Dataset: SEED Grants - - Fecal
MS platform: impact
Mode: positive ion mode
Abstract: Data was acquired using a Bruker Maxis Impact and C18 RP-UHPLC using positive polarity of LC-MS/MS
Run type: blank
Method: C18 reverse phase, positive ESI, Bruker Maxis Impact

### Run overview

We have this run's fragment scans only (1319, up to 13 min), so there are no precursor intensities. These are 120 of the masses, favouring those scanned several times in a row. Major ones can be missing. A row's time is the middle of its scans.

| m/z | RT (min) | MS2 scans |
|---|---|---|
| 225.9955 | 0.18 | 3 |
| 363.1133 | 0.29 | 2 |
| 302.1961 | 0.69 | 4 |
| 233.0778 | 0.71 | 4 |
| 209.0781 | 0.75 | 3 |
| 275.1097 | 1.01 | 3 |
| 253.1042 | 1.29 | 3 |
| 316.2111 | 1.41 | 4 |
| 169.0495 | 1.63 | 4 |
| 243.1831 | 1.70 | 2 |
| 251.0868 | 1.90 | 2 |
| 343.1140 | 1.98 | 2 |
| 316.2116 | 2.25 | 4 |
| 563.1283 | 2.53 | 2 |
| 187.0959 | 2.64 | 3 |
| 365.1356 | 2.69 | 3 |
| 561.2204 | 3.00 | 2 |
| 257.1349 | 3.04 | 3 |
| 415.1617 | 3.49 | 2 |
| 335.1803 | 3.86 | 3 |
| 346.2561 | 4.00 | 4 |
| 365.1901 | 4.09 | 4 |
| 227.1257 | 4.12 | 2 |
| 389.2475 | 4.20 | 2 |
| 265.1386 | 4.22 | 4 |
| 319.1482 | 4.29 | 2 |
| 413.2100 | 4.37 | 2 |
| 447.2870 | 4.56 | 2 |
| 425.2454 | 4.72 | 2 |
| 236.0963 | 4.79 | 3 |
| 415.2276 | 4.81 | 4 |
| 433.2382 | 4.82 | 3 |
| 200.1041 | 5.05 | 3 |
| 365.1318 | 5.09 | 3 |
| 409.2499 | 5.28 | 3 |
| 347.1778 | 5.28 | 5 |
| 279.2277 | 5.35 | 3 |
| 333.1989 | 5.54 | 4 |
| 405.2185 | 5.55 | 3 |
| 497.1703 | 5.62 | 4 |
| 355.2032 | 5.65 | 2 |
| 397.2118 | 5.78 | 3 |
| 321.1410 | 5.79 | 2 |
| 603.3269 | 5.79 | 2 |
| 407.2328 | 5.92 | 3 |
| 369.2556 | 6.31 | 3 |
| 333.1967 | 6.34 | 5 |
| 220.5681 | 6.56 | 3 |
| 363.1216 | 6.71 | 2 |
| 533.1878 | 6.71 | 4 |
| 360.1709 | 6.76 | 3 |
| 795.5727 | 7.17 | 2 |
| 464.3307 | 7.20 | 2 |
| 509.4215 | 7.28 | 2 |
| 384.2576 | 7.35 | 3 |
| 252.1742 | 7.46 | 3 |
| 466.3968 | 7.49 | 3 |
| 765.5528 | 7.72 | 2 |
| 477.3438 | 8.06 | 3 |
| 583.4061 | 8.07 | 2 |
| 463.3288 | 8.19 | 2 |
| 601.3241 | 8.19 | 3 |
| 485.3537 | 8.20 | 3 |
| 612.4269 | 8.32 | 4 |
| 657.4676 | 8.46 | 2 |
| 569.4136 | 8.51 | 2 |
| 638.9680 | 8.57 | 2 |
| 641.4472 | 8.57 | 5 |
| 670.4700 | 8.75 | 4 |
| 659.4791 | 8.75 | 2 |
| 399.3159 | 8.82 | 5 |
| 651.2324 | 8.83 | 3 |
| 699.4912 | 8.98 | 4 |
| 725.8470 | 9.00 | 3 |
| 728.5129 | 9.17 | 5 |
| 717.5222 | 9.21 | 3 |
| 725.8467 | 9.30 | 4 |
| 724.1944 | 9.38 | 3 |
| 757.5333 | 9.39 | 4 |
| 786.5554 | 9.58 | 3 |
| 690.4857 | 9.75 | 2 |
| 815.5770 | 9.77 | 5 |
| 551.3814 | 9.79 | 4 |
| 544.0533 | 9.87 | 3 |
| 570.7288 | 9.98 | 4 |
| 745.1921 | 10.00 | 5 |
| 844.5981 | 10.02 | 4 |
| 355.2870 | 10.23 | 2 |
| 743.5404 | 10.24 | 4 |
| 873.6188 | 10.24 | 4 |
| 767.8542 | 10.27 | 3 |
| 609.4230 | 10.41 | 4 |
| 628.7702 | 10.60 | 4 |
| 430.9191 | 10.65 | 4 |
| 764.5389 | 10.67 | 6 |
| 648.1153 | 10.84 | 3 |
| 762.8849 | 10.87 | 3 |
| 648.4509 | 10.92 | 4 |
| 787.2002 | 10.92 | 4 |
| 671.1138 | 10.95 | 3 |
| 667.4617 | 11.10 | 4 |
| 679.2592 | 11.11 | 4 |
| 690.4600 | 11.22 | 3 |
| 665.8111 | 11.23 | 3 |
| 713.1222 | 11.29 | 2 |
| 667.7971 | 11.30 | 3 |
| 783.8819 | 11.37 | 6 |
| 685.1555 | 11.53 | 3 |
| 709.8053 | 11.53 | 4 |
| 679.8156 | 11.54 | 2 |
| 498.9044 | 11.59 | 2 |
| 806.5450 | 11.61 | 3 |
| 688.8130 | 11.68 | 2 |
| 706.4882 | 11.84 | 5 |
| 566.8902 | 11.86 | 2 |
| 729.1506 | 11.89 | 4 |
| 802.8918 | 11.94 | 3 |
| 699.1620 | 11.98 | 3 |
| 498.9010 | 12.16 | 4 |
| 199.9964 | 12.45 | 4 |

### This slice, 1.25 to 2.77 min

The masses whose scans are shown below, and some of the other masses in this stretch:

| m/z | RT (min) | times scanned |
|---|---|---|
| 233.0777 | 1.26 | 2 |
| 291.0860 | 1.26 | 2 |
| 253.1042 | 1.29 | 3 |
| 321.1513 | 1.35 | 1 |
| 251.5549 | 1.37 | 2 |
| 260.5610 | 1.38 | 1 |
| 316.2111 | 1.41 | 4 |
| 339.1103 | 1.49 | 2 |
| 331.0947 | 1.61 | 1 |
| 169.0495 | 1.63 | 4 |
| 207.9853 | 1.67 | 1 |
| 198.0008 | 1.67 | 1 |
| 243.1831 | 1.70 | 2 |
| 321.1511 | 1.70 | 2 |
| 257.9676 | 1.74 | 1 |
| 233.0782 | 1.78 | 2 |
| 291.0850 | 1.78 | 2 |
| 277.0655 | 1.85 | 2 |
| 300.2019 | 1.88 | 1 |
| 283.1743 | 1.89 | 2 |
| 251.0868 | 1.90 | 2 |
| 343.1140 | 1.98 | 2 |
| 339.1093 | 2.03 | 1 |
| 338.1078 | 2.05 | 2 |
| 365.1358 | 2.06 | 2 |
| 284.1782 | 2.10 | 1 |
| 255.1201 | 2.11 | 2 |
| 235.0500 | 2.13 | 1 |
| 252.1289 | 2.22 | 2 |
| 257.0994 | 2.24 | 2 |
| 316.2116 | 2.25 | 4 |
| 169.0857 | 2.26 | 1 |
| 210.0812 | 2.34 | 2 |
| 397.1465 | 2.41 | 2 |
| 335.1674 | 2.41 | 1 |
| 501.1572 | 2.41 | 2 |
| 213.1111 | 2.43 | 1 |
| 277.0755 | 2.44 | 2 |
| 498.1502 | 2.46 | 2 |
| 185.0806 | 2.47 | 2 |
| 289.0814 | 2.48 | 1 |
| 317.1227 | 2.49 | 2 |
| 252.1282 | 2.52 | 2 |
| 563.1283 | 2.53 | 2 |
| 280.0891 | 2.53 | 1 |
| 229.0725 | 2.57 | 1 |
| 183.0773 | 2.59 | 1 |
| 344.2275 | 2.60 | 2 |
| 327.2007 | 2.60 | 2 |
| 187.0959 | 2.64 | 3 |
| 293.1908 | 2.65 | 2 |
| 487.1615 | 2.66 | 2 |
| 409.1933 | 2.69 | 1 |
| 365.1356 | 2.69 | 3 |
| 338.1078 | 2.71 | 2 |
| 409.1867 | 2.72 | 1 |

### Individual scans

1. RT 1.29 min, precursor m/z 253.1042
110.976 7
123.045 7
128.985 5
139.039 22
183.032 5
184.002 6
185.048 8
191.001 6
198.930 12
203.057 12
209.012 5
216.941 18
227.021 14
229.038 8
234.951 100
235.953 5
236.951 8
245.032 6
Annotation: Best ion formula, uncertain: C11H18NaO5+. The call may need more than this one scan. Some main peaks are unassigned, so the spectrum may be mixed.

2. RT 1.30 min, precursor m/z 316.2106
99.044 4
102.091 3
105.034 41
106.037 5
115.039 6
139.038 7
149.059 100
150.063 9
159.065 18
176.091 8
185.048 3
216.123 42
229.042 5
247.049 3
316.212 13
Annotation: [M+H]+ of C16H29NO5; a weak lead is COC(=O)CCC(=O)OCCN1C(C)(C)CC(O)CC1(C)C or something close to it.
Chance of each structure for C16H29NO5 [M+H]+:
COC(=O)CCC(=O)OCCN1C(C)(C)CC(O)CC1(C)C (0.41)
C=C(CC(=O)OC)OOCCN1C(C)(C)CC(O)CC1(C)C (0.07)
COC(=O)CCC(=O)OCCN1C(C)(C)CCC(O)C1(C)C (0.05)
something else (0.47)
Peaks:
316.212 C16H30NO5+ (precursor)
216.123 C10H18NO4+
176.091 C7H14NO4+
159.065 C7H11O4+
149.059 C9H9O2+
139.038 C7H7O3+
115.039 C5H7O3+
105.034 C7H5O+

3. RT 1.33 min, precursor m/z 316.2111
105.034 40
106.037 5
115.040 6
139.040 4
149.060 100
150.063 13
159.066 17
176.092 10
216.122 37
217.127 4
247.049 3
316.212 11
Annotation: [M+H]+ of C16H29NO5; a weak lead is COC(=O)CCC(=O)OCCN1C(C)(C)CC(O)CC1(C)C or something close to it.
Chance of each structure for C16H29NO5 [M+H]+:
COC(=O)CCC(=O)OCCN1C(C)(C)CC(O)CC1(C)C (0.41)
C=C(CC(=O)OC)OOCCN1C(C)(C)CC(O)CC1(C)C (0.07)
COC(=O)CCC(=O)OCCN1C(C)(C)CCC(O)C1(C)C (0.05)
something else (0.47)
Peaks:
316.212 C16H30NO5+ (precursor)
216.122 C10H18NO4+
176.092 C7H14NO4+
159.066 C7H11O4+
149.060 C9H9O2+
139.040 C7H7O3+
115.040 C5H7O3+
105.034 C7H5O+

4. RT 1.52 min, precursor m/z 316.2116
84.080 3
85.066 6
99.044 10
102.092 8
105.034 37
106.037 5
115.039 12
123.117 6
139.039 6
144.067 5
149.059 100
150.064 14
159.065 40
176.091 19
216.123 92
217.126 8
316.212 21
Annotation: [M+H]+ of C16H29NO5; a weak lead is COC(=O)CCC(=O)OCCN1C(C)(C)CC(O)CC1(C)C or something close to it.
Chance of each structure for C16H29NO5 [M+H]+:
COC(=O)CCC(=O)OCCN1C(C)(C)CC(O)CC1(C)C (0.41)
C=C(CC(=O)OC)OOCCN1C(C)(C)CC(O)CC1(C)C (0.07)
COC(=O)CCC(=O)OCCN1C(C)(C)CCC(O)C1(C)C (0.05)
something else (0.47)
Peaks:
316.212 C16H30NO5+ (precursor)
216.123 C10H18NO4+
176.091 C7H14NO4+
159.065 C7H11O4+
149.059 C9H9O2+
144.067 C6H10NO3+
139.039 C7H7O3+
123.117 C9H15+
115.039 C5H7O3+
105.034 C7H5O+
102.092 C5H12NO+
99.044 C5H7O2+
85.066 C5H9O+

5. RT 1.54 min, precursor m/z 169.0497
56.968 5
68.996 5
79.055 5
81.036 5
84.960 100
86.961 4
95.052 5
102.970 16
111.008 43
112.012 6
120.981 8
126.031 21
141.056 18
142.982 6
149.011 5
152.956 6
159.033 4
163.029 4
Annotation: Composition C8H9O4+; not identified further. Some main peaks are unassigned, so the spectrum may be mixed.

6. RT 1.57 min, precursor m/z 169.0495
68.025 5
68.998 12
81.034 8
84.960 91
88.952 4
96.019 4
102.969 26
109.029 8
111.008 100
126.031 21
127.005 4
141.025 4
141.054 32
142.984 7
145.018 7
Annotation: [M+H]+ of C8H8O4; best candidate, uncertain: 2,6-Dimethoxyquinone, COC1=CC(=O)C=C(OC)C1=O. Likely class: Organooxygen compounds.
Chance of each structure for C8H8O4 [M+H]+:
2,6-Dimethoxyquinone, COC1=CC(=O)C=C(OC)C1=O (0.52)
2,5-Dimethoxy-1,4-benzoquinone, COC1=CC(=O)C(OC)=CC1=O (0.14)
3,5-dimethoxycyclohexa-3,5-diene-1,2-dione, COC1=CC(=O)C(=O)C(OC)=C1 (0.06)
4,5-dimethoxycyclohexa-3,5-diene-1,2-dione, COC1=CC(=O)C(=O)C=C1OC (0.05)
2,3-Dimethoxy-1,4-benzoquinone, COC1=C(OC)C(=O)C=CC1=O (0.03)
something else (0.20)
Peaks:
141.054 C7H9O3+ loss of CO
127.005 C5H3O4+ loss of C3H6
111.008 C5H3O3+ loss of C3H6O
109.029 C6H5O2+ loss of C2H4O2
81.034 C5H5O+ loss of C3H4O3
68.998 C3HO2+

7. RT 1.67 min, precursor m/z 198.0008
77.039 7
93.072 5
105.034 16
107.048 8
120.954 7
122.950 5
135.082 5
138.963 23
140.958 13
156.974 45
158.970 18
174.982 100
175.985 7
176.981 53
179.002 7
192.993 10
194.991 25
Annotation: Reads as inorganic or metal-containing ion.

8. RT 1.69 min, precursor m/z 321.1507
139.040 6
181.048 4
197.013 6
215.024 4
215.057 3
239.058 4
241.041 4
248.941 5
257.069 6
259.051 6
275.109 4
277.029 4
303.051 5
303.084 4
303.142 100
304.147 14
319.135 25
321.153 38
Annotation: Precursor loses H2O to 303.142. Ranked ion formulas (unconfirmed): C21H21O3+ 0.81; C18H25O3S+ 0.18. If right, neutral C21H20O3, [M+H]+. If C21H21O3+: peaks explained: 303.142 C21H19O2+, 275.109 C19H15O2+, 139.040 C7H7O3+.

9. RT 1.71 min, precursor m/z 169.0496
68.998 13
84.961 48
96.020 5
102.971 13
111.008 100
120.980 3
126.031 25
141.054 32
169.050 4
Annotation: [M+H]+ of C8H8O4; best candidate, uncertain: 2,6-Dimethoxyquinone, COC1=CC(=O)C=C(OC)C1=O. Likely class: Organooxygen compounds.
Chance of each structure for C8H8O4 [M+H]+:
2,6-Dimethoxyquinone, COC1=CC(=O)C=C(OC)C1=O (0.59)
2,5-Dimethoxy-1,4-benzoquinone, COC1=CC(=O)C(OC)=CC1=O (0.14)
4,5-dimethoxycyclohexa-3,5-diene-1,2-dione, COC1=CC(=O)C(=O)C=C1OC (0.05)
3,5-dimethoxycyclohexa-3,5-diene-1,2-dione, COC1=CC(=O)C(=O)C(OC)=C1 (0.04)
something else (0.18)
Peaks:
169.050 C8H9O4+ (precursor)
141.054 C7H9O3+ loss of CO
111.008 C5H3O3+ loss of C3H6O
68.998 C3HO2+

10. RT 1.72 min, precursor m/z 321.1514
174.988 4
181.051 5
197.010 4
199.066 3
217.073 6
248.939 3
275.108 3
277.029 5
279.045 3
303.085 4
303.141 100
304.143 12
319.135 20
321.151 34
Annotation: Precursor loses H2O to 303.141.

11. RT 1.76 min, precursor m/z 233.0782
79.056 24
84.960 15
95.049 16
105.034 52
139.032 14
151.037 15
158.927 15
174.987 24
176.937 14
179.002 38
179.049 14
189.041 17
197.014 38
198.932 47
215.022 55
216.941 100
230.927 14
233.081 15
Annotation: Composition C11H14NaO4+; not identified further. Another ion of the same compound would help confirm this. Some main peaks are unassigned, so the spectrum may be mixed.

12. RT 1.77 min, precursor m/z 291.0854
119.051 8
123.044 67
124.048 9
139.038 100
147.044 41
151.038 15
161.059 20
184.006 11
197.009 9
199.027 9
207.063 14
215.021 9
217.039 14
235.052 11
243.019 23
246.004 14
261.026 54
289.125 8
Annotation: Ion C15H15O6+, likely [M+H]+ of C15H14O6; structure open. Likely class: Flavonoids.
Chance of each structure for C15H14O6 [M+H]+:
epicatechin, Oc1cc(O)c2c(c1)OC(c1ccc(O)c(O)c1)C(O)C2 (0.26)
3`,4,4`,5,7-Pentahydroxyflavan, Oc1cc(O)c2c(c1)OC(c1ccc(O)c(O)c1)CC2O (0.10)
something else (0.64)
Peaks:
207.063 C11H11O4+ loss of C4H4O2
197.009 C8H5O6+ loss of C7H10
161.059 C10H9O2+
151.038 C8H7O3+
147.044 C9H7O2+
139.038 C7H7O3+
123.044 C7H7O2+
119.051 C8H7O+

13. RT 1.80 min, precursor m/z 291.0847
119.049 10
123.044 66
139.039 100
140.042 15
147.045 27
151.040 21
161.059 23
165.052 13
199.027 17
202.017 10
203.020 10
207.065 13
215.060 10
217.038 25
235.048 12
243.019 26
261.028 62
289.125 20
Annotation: [M+H]+ of C15H14O6; a weak lead is epicatechin, Oc1cc(O)c2c(c1)OC(c1ccc(O)c(O)c1)C(O)C2 or something close to it. Likely class: Flavonoids.
Chance of each structure for C15H14O6 [M+H]+:
epicatechin, Oc1cc(O)c2c(c1)OC(c1ccc(O)c(O)c1)C(O)C2 (0.35)
3`,4,4`,5,7-Pentahydroxyflavan, Oc1cc(O)c2c(c1)OC(c1ccc(O)c(O)c1)CC2O (0.06)
something else (0.59)
Peaks:
207.065 C11H11O4+ loss of C4H4O2
161.059 C10H9O2+
151.040 C8H7O3+
147.045 C9H7O2+
139.039 C7H7O3+
123.044 C7H7O2+
119.049 C8H7O+

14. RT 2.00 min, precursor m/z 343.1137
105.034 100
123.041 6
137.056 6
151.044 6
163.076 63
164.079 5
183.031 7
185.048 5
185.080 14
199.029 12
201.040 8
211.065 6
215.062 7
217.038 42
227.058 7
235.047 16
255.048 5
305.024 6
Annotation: Ranked ion formulas (unconfirmed): C14H19N2O8+ 0.41.

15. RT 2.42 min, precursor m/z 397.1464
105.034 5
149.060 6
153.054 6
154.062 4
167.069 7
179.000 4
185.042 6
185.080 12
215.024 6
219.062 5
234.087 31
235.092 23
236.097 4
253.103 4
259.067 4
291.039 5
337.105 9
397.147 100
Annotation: Ion C17H26NaO9+, likely [M+Na]+ of C17H26O9; structure open.
Chance of each structure for C17H26O9 [M+Na]+:
Dihydrosyringin, COc1cc(CCCO)cc(OC)c1OC1OC(CO)C(O)C(O)C1O (0.18)
something else (0.82)
Peaks:
397.147 C17H26NaO9+ (precursor)
253.103 C11H18NaO5+
235.092 C11H16NaO4+
219.062 C10H12NaO4+
185.042 C6H10NaO5+
149.060 C9H9O2+
105.034 C7H5O+

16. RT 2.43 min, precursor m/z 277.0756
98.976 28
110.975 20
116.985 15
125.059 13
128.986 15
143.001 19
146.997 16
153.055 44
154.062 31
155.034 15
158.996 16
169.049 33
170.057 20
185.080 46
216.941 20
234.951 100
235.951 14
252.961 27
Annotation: Composition C12H13N4O2S+; not identified further. A better scan would help confirm this. Some main peaks are unassigned, so the spectrum may be mixed.

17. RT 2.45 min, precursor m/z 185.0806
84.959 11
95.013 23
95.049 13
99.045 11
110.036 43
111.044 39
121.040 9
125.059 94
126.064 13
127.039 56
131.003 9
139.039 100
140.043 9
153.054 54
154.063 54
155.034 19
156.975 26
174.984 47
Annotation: Composition C9H13O4+; not identified further. Likely class: Phenols.
Peaks:
155.034 C7H7O4+ loss of C2H6
153.054 C8H9O3+ loss of CH4O
139.039 C7H7O3+ loss of C2H6O
127.039 C6H7O3+ loss of C3H6O
125.059 C7H9O2+ loss of C2H4O2
111.044 C6H7O2+ loss of C3H6O2
99.045 C5H7O2+ loss of C4H6O2
95.049 C6H7O+ loss of C3H6O3
95.013 C5H3O2+ loss of C4H10O2

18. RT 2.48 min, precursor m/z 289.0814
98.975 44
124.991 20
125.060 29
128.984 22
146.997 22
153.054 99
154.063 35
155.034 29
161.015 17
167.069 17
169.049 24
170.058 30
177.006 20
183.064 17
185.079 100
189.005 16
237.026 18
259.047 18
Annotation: Not annotated.

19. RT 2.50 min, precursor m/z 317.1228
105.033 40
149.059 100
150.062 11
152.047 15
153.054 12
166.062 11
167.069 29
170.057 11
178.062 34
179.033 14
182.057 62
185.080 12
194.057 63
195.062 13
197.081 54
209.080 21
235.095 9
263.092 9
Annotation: Ion C14H21O8+, likely [M+H]+ of C14H20O8; structure open. A better scan would help confirm this.
Peaks:
263.092 C14H15O5+ loss of 3 H2O
235.095 C13H15O4+
209.080 C11H13O4+
197.081 C10H13O4+
185.080 C9H13O4+
167.069 C9H11O3+
153.054 C8H9O3+
149.059 C9H9O2+
105.033 C7H5O+

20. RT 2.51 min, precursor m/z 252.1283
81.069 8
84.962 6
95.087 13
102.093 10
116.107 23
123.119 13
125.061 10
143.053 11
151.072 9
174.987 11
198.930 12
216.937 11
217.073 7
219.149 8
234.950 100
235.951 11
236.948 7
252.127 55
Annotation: By mass alone: 123.119 C9H15+, 102.093 C5H12NO+, 95.087 C7H11+.

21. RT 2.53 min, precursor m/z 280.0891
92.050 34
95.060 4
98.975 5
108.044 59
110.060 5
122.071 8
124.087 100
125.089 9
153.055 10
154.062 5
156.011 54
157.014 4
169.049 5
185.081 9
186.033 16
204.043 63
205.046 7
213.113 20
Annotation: Reads as metal adduct ion.

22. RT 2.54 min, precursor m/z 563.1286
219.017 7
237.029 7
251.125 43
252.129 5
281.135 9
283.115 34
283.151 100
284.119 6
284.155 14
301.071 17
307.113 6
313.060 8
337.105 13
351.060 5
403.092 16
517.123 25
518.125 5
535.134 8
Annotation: Precursor loses CH2O2 to 517.123. Ranked ion formulas (unconfirmed): C28H23N2O11+ 0.12.

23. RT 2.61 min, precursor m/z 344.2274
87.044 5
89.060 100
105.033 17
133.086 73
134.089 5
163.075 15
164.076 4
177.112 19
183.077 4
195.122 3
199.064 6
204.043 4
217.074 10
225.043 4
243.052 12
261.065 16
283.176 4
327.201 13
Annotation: [M+NH4]+ of C14H30O8: heptaethylene glycol, OCCOCCOCCOCCOCCOCCOCCO. Likely class: Organooxygen compounds.
Chance of each structure for C14H30O8 [M+NH4]+:
heptaethylene glycol, OCCOCCOCCOCCOCCOCCOCCO (0.90)
something else (0.10)
Peaks:
327.201 C14H31O8+ loss of NH3
177.112 C8H17O4+ from *CCOCCOCCOCCO
163.075 C10H11O2+
133.086 C6H13O3+ from *CCOCCOCCO
105.033 C7H5O+
89.060 C4H9O2+ from *CCOCCO
87.044 C4H7O2+

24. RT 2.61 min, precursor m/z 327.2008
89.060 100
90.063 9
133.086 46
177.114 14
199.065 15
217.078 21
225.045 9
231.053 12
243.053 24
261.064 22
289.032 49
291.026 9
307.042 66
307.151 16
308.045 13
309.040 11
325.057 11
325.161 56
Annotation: Elutes with scan 23, and together they fit one molecule, C14H30O8, as [M+NH4]+ there and [M+H]+ here. [M+H]+ of C14H30O8, probably heptaethylene glycol, OCCOCCOCCOCCOCCOCCOCCO. Some main peaks are unassigned, so the spectrum may be mixed.

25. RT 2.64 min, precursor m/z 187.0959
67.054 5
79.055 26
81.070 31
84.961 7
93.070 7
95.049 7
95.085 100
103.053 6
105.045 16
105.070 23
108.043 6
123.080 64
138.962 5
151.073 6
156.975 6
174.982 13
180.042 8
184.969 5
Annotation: Ion C9H15O4+, likely [M+H]+ of C9H14O4; structure open.
Peaks:
123.080 C8H11O+ loss of CH2O2 + H2O
105.070 C8H9+
103.053 C8H7+
95.085 C7H11+ loss of C2H4O4
95.049 C6H7O+ loss of C3H8O3
93.070 C7H9+ loss of C2H6O4
81.070 C6H9+
79.055 C6H7+
67.054 C5H7+

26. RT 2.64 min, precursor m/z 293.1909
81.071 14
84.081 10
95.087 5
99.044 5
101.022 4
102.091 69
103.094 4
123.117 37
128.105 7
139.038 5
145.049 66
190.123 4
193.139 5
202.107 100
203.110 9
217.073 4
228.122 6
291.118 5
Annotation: By mass alone: 84.081 C5H10N+, 81.071 C6H9+.

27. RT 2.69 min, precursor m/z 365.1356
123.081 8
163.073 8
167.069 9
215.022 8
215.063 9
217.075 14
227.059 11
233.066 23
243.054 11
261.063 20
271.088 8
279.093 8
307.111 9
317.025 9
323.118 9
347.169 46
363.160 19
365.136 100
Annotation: Composition C20H22NaO5+; not identified further. Another ion of the same compound would help confirm this. Some main peaks are unassigned, so the spectrum may be mixed.

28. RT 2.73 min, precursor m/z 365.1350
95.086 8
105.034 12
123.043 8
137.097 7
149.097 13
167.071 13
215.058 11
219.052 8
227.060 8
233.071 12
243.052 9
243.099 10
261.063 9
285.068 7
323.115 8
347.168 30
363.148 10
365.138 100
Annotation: Composition C20H22NaO5+; not identified further. Another ion of the same compound would help confirm this.

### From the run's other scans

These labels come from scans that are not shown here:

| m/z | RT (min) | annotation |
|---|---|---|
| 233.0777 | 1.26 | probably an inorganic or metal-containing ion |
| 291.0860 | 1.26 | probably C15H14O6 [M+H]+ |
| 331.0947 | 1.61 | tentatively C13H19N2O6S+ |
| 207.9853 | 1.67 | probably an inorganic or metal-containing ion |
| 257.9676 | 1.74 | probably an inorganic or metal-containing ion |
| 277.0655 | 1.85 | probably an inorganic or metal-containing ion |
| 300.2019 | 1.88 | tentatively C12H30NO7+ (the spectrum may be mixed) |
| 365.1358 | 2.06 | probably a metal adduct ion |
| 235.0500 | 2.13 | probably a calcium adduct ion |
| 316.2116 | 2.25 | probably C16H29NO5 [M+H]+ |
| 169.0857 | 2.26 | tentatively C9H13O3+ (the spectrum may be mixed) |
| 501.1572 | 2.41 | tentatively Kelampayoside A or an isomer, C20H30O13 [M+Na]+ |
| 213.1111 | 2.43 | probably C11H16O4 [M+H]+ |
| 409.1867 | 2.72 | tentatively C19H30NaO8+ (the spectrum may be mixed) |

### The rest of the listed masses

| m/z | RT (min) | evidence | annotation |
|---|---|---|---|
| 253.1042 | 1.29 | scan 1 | tentatively C11H18NaO5+ (the spectrum may be mixed) |
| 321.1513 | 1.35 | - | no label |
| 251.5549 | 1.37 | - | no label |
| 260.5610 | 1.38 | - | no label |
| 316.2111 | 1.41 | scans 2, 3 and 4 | tentatively COC(=O)CCC(=O)OCCN1C(C)(C)CC(O)CC1(C)C or an isomer, C16H29NO5 [M+H]+, usually a lab contaminant |
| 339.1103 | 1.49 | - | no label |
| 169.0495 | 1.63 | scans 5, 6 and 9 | tentatively 2,6-Dimethoxyquinone, C8H8O4 [M+H]+ |
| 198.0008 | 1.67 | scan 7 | probably an inorganic or metal-containing ion |
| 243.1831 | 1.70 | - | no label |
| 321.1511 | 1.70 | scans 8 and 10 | no label |
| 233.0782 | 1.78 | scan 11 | probably C11H14NaO4+ (the spectrum may be mixed) |
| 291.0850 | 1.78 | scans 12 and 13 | tentatively epicatechin or an isomer, C15H14O6 [M+H]+ |
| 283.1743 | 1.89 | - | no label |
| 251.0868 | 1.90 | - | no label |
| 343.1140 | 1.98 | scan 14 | no label |
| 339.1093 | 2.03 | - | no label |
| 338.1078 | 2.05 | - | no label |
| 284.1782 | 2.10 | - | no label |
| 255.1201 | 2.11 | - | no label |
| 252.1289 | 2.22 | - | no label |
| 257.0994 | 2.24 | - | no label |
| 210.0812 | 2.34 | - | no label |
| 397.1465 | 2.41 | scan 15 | probably C17H26O9 [M+Na]+ |
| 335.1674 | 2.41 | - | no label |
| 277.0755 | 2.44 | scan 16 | probably C12H13N4O2S+ (the spectrum may be mixed) |
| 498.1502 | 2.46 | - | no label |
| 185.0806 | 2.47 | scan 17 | C9H13O4+ |
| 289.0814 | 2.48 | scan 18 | no label |
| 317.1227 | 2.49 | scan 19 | probably C14H20O8 [M+H]+ |
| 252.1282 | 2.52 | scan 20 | no label |
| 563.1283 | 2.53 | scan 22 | no label |
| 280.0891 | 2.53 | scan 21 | probably a metal adduct ion |
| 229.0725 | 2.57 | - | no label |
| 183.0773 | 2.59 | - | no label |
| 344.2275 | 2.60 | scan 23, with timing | probably [M+NH4]+ of the molecule that gives 327.2007 (likely heptaethylene glycol), usually a lab contaminant |
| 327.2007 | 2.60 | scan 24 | likely heptaethylene glycol, C14H30O8 [M+H]+ (the spectrum may be mixed), usually a lab contaminant |
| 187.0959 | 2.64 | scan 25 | probably C9H14O4 [M+H]+ |
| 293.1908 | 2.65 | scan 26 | no label |
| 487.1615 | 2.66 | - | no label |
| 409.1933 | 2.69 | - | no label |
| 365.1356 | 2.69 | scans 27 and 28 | probably C20H22NaO5+ (the spectrum may be mixed) |
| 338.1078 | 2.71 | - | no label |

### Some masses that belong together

- At 2.60 min, 2 masses probably come from one molecule, likely heptaethylene glycol (C14H30O8), usually a lab contaminant: 327.2007 [M+H]+ and 344.2275 [M+NH4]+.